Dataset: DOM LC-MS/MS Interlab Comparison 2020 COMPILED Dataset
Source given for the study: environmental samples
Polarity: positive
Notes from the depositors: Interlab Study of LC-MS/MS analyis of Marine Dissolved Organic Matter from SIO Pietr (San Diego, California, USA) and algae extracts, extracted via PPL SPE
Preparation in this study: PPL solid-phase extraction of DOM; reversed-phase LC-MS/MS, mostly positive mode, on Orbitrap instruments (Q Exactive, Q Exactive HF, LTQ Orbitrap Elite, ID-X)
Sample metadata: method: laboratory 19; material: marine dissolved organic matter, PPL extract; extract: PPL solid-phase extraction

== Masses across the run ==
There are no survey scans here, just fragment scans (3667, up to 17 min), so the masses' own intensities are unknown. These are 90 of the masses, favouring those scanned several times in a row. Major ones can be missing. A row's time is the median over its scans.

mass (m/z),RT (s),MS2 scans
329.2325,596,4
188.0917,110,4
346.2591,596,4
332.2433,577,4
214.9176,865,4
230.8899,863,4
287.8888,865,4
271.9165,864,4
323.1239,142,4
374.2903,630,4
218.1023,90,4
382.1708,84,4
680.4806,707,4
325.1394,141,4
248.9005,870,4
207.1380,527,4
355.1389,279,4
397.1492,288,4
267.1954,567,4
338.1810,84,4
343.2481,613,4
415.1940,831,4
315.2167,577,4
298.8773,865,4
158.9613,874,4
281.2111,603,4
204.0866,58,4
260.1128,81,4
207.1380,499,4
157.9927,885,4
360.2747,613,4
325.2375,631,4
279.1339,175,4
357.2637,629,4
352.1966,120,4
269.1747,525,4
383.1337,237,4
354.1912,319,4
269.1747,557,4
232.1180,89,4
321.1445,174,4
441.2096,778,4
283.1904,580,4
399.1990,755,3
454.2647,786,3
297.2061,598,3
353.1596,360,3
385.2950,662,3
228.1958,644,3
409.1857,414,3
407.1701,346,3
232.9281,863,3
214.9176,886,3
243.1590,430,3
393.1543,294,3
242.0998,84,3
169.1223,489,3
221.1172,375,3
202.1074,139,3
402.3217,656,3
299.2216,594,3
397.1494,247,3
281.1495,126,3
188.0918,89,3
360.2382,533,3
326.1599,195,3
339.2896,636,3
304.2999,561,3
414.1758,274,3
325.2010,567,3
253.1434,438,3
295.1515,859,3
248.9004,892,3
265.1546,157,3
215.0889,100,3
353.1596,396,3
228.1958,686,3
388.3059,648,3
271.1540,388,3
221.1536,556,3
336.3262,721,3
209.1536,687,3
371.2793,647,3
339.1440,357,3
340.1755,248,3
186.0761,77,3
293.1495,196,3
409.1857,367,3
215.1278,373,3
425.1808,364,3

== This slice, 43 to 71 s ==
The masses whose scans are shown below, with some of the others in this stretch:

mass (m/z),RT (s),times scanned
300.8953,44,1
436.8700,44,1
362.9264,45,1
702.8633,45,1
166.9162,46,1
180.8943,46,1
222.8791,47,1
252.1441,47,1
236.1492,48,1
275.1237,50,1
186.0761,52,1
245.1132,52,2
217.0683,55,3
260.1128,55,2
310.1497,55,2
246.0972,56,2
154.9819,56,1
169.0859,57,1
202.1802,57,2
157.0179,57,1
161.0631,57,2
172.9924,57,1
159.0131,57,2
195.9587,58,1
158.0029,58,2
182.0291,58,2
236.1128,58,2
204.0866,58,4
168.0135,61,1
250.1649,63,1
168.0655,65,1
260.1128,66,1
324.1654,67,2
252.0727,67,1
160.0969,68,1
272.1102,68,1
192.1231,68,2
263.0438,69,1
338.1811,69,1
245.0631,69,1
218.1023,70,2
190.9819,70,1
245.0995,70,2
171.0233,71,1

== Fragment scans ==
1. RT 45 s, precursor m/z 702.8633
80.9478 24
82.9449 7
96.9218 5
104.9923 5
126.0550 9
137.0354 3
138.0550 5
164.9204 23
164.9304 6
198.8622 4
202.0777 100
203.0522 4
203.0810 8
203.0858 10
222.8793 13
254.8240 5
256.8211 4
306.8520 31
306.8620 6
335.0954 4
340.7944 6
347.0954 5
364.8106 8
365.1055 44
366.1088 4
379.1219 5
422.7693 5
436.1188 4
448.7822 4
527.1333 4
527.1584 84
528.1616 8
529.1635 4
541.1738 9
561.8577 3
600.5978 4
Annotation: Small ions: 138.0550 C7H8NO2+, 126.0550 C6H8NO2+.

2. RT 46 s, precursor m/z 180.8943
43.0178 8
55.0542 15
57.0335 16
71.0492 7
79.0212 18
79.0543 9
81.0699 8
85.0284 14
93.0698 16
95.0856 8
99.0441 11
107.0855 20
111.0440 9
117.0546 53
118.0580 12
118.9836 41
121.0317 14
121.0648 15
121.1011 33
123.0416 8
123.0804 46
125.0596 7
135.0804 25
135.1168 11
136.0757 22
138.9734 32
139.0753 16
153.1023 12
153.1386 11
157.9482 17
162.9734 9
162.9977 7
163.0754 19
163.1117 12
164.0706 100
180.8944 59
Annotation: No confident match or formula.

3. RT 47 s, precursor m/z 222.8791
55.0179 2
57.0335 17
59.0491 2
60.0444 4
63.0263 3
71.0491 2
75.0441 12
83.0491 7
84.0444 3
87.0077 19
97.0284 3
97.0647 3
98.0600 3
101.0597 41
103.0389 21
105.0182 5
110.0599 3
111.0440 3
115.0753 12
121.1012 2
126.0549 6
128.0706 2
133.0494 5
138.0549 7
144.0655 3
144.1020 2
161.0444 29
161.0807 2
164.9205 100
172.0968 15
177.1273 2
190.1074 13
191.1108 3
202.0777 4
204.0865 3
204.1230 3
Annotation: No confident match or formula.

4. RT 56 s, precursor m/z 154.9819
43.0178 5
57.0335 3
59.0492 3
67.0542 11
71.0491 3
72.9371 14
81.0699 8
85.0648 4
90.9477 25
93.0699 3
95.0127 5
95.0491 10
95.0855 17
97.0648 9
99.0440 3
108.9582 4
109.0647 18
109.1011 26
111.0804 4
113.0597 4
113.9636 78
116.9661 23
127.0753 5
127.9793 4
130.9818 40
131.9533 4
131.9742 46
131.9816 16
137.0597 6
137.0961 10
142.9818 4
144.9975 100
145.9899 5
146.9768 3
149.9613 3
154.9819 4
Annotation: Reads as chromium adduct ion (CrC7H5N+). (p = 0.56)

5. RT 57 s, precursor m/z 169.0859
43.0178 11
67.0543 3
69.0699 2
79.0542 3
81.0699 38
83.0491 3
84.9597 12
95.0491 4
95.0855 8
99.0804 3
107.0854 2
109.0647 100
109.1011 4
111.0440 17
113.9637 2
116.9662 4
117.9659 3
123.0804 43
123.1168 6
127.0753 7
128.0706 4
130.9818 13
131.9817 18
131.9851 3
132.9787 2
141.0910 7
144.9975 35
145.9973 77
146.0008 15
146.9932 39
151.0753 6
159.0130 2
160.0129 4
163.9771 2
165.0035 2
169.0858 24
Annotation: Ion C9H13O3+, likely [M+H]+ of C9H12O3; structure open. (p = 0.79).
Fragment ions:
  43.0178 = C2H3O+
  81.0699 = C6H9+ loss of C3H4O3
  95.0491 = C6H7O+ loss of C3H6O2
  95.0855 = C7H11+ loss of C2H2O3
  109.0647 = C7H9O+ loss of C2H4O2
  111.0440 = C6H7O2+ loss of C3H6O
  127.0753 = C7H11O2+ loss of C2H2O
  141.0910 = C8H13O2+ loss of CO
  151.0753 = C9H11O2+ loss of H2O
  169.0858 = C9H13O3+ precursor

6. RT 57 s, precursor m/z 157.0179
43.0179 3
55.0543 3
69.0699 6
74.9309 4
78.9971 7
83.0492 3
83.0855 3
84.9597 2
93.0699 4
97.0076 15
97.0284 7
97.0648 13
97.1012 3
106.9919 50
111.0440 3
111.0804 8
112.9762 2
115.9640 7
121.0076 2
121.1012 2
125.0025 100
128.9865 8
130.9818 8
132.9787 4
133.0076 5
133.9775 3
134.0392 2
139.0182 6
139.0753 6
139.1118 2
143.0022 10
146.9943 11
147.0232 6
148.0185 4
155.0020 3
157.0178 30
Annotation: Small ions: 97.0284 C5H5O2+.

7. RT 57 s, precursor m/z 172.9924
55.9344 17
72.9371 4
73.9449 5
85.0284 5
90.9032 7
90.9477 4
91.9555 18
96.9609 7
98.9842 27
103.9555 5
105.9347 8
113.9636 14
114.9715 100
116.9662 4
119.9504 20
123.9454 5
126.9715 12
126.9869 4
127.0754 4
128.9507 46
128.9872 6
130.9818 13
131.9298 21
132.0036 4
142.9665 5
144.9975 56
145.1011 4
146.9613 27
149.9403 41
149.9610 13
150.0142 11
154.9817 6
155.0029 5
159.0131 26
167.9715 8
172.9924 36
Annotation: Reads as inorganic or metal-containing ion. (p = 0.80)

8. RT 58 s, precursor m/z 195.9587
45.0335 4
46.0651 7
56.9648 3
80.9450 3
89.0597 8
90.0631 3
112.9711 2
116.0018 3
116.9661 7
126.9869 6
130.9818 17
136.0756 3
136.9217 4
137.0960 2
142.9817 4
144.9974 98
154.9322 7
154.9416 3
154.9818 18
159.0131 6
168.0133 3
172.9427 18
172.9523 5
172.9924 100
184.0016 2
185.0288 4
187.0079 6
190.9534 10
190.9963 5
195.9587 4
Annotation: Not annotated.

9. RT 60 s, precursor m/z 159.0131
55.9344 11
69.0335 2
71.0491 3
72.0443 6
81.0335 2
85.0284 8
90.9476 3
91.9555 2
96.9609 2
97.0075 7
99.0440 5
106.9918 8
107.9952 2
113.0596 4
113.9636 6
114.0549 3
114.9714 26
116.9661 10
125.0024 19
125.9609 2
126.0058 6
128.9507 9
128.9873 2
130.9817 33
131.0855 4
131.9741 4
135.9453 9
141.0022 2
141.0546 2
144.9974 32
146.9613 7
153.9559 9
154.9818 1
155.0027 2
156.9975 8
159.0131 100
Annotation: Reads as inorganic or metal-containing ion. This scan alone may not settle the call. (p = 0.78)

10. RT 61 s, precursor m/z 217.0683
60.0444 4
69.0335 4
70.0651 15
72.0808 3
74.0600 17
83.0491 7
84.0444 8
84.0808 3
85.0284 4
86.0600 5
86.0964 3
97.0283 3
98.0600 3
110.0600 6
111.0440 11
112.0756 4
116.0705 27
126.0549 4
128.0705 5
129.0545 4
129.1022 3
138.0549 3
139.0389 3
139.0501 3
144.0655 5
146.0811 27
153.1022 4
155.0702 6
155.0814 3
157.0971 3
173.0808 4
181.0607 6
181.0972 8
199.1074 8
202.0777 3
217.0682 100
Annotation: Small ions: 144.0655 C6H10NO3+, 139.0501 C6H7N2O2+, 138.0549 C7H8NO2+, 126.0549 C6H8NO2+, 112.0756 C6H10NO+, 110.0600 C6H8NO+, 98.0600 C5H8NO+, 86.0600 C4H8NO+, 84.0444 C4H6NO+, 74.0600 C3H8NO+, 70.0651 C4H8N+, 60.0444 C2H6NO+. Commonly read as 84.0444 (glutamate or glutamine fragment), 70.0651 (proline immonium), though other structures fit.

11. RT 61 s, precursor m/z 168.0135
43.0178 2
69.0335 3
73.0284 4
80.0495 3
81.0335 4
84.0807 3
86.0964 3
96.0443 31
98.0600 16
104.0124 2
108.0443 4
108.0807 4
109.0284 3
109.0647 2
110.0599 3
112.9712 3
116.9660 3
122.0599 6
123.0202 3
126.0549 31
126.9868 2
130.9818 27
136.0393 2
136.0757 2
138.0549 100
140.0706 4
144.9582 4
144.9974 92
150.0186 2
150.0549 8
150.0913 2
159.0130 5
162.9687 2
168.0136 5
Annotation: Reads as inorganic or metal-containing ion. This scan alone may not settle the call. (p = 0.78)

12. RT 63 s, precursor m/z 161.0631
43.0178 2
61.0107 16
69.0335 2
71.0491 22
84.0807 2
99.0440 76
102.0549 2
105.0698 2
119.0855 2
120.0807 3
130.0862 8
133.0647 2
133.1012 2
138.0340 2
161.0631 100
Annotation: Tentative composition C7H13O2S+. (p = 0.84).
Fragment ions:
  61.0107 = C2H5S+
  71.0491 = C4H7O+ loss of C3H6OS
  99.0440 = C5H7O2+ loss of C2H6S
  161.0631 = C7H13O2S+ precursor

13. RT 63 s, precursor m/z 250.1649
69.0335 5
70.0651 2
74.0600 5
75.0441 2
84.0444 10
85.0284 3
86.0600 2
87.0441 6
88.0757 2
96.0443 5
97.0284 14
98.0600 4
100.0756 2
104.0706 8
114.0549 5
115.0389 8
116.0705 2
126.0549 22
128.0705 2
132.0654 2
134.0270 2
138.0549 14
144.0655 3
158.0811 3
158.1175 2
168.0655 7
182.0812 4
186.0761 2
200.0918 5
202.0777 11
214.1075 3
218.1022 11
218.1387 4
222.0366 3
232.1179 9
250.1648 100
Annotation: Losses from the precursor: CH4O to 218.1387. Small ions: 158.1175 C8H16NO2+, 132.0654 C5H10NO3+, 116.0705 C5H10NO2+, 104.0706 C4H10NO2+, 100.0756 C5H10NO+, 88.0757 C4H10NO+, 87.0441 C4H7O2+, 86.0600 C4H8NO+, 75.0441 C3H7O2+, 74.0600 C3H8NO+, 70.0651 C4H8N+.

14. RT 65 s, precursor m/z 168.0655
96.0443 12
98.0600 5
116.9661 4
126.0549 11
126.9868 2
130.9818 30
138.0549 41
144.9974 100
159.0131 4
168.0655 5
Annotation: Tentative composition C8H10NO3+. Possibly formed in the source. Much of the strong signal is not assigned to this ion.

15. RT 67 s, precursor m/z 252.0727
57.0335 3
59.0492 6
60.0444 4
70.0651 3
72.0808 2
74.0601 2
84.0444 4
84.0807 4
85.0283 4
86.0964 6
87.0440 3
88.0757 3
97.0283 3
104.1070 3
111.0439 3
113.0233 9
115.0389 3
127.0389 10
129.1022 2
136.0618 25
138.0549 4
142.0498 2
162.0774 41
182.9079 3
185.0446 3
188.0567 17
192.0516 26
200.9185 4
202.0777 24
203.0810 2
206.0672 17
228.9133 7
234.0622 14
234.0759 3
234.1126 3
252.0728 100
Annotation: Tentatively 2-(9H-purin-6-ylamino)butanedioic acid, O=C(O)CC(Nc1ncnc2[nH]cnc12)C(=O)O or a related isomer (C9H9N5O4, [M+H]+). (p = 0.50).
Chance of each structure for C9H9N5O4 [M+H]+:
  2-(9H-purin-6-ylamino)butanedioic acid, O=C(O)CC(Nc1ncnc2[nH]cnc12)C(=O)O (16%)
  something else (84%)
Fragment ions:
  57.0335 = C3H5O+
  59.0492 = C3H7O+
  60.0444 = C2H6NO+
  84.0444 = C4H6NO+
  85.0283 = C4H5O2+
  87.0440 = C4H7O2+
  97.0283 = C5H5O2+
  111.0439 = C6H7O2+
  113.0233 = C5H5O3+
  115.0389 = C5H7O3+
  127.0389 = C6H7O3+
  136.0618 = C5H6N5+
  138.0549 = C7H8NO2+
  142.0498 = C6H8NO3+
  162.0774 = C7H8N5+ loss of C2H2O4
  188.0567 = C8H6N5O+ loss of CH2O2 + H2O
  192.0516 = C7H6N5O2+ loss of C2H4O2
  206.0672 = C8H8N5O2+ loss of CH2O2
  234.0622 = C9H8N5O3+ loss of H2O
  252.0728 = C9H10N5O4+ precursor

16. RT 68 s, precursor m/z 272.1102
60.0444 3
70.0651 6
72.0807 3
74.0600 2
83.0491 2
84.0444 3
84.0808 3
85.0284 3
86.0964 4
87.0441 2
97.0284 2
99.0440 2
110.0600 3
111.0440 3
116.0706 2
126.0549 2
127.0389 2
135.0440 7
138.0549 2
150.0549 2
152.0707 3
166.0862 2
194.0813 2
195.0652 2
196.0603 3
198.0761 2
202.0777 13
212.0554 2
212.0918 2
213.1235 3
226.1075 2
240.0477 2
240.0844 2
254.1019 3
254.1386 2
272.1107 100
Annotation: Tentative composition C10H19NNaO6+. This ion alone may not settle the call. (p = 0.65).
Fragment ions:
  60.0444 = C2H6NO+
  70.0651 = C4H8N+
  72.0807 = C4H10N+
  74.0600 = C3H8NO+
  83.0491 = C5H7O+
  84.0444 = C4H6NO+
  84.0808 = C5H10N+
  85.0284 = C4H5O2+
  86.0964 = C5H12N+
  87.0441 = C4H7O2+
  97.0284 = C5H5O2+
  99.0440 = C5H7O2+
  110.0600 = C6H8NO+
  111.0440 = C6H7O2+
  116.0706 = C5H10NO2+
  126.0549 = C6H8NO2+
  127.0389 = C6H7O3+
  135.0440 = C8H7O2+
  138.0549 = C7H8NO2+
  150.0549 = C8H8NO2+
  152.0707 = C8H10NO2+
  166.0862 = C9H12NO2+
  194.0813 = C10H12NO3+
  195.0652 = C10H11O4+
  198.0761 = C9H12NO4+
  212.0918 = C10H14NO4+
  240.0844 = C9H15NNaO5+ loss of CH4O
  272.1107 = C10H19NNaO6+ precursor

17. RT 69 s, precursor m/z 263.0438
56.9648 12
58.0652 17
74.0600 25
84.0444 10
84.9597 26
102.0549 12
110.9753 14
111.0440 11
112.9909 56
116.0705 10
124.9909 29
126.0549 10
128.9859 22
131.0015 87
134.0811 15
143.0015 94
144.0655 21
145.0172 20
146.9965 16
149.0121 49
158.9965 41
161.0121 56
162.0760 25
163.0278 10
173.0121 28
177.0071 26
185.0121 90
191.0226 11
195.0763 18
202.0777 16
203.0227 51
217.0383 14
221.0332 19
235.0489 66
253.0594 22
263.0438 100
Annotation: Reads as metal adduct ion. (p = 0.86)

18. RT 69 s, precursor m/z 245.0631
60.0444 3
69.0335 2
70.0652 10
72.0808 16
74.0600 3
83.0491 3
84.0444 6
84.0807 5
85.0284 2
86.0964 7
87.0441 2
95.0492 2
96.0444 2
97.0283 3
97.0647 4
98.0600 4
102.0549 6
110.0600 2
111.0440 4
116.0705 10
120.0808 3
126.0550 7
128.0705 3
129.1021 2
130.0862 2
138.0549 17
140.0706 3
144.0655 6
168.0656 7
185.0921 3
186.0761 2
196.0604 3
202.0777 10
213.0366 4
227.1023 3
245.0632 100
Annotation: Losses from the precursor: CH4O to 213.0366. Small ions: 168.0656 C8H10NO3+, 140.0706 C7H10NO2+, 138.0549 C7H8NO2+, 126.0550 C6H8NO2+, 110.0600 C6H8NO+, 102.0549 C4H8NO2+, 98.0600 C5H8NO+, 96.0444 C5H6NO+, 95.0492 C6H7O+, 87.0441 C4H7O2+, 85.0284 C4H5O2+, 84.0444 C4H6NO+, 83.0491 C5H7O+, 74.0600 C3H8NO+, 70.0652 C4H8N+, 69.0335 C4H5O+, 60.0444 C2H6NO+. Commonly read as 84.0444 (glutamate or glutamine fragment), 70.0652 (proline immonium), though other structures fit.

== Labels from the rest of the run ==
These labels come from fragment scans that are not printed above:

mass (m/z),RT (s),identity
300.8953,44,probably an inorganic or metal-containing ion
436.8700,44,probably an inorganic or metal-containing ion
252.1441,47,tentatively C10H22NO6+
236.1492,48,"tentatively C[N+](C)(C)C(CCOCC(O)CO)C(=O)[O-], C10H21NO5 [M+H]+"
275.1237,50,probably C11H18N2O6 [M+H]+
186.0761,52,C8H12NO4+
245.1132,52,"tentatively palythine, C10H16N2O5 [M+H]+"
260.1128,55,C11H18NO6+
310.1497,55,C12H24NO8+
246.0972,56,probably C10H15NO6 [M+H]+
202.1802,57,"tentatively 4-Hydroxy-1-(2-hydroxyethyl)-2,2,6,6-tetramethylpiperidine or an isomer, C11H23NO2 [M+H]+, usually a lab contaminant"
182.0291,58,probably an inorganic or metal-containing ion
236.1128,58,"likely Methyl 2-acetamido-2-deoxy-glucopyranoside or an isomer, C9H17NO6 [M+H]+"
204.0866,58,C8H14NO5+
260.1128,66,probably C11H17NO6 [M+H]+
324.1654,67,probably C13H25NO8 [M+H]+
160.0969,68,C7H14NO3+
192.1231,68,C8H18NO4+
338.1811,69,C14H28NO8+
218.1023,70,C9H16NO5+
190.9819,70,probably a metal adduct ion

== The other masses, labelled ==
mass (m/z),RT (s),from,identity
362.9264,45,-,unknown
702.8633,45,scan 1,unknown
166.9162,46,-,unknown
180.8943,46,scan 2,unknown
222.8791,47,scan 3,unknown
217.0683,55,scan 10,unknown
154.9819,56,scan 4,probably a chromium adduct ion
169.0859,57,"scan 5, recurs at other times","probably C9H12O3 [M+H]+ (perhaps background, or a peak's tail)"
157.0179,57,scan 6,unknown
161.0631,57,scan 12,tentatively C7H13O2S+
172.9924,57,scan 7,probably an inorganic or metal-containing ion
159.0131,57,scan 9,probably an inorganic or metal-containing ion
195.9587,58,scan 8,unknown
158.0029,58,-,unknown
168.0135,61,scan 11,probably an inorganic or metal-containing ion
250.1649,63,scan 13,unknown
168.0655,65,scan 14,tentatively C8H10NO3+ (the spectrum may be mixed)
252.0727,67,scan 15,"tentatively 2-(9H-purin-6-ylamino)butanedioic acid or an isomer, C9H9N5O4 [M+H]+"
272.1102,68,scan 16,tentatively C10H19NNaO6+
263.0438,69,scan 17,probably a metal adduct ion
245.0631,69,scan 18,unknown
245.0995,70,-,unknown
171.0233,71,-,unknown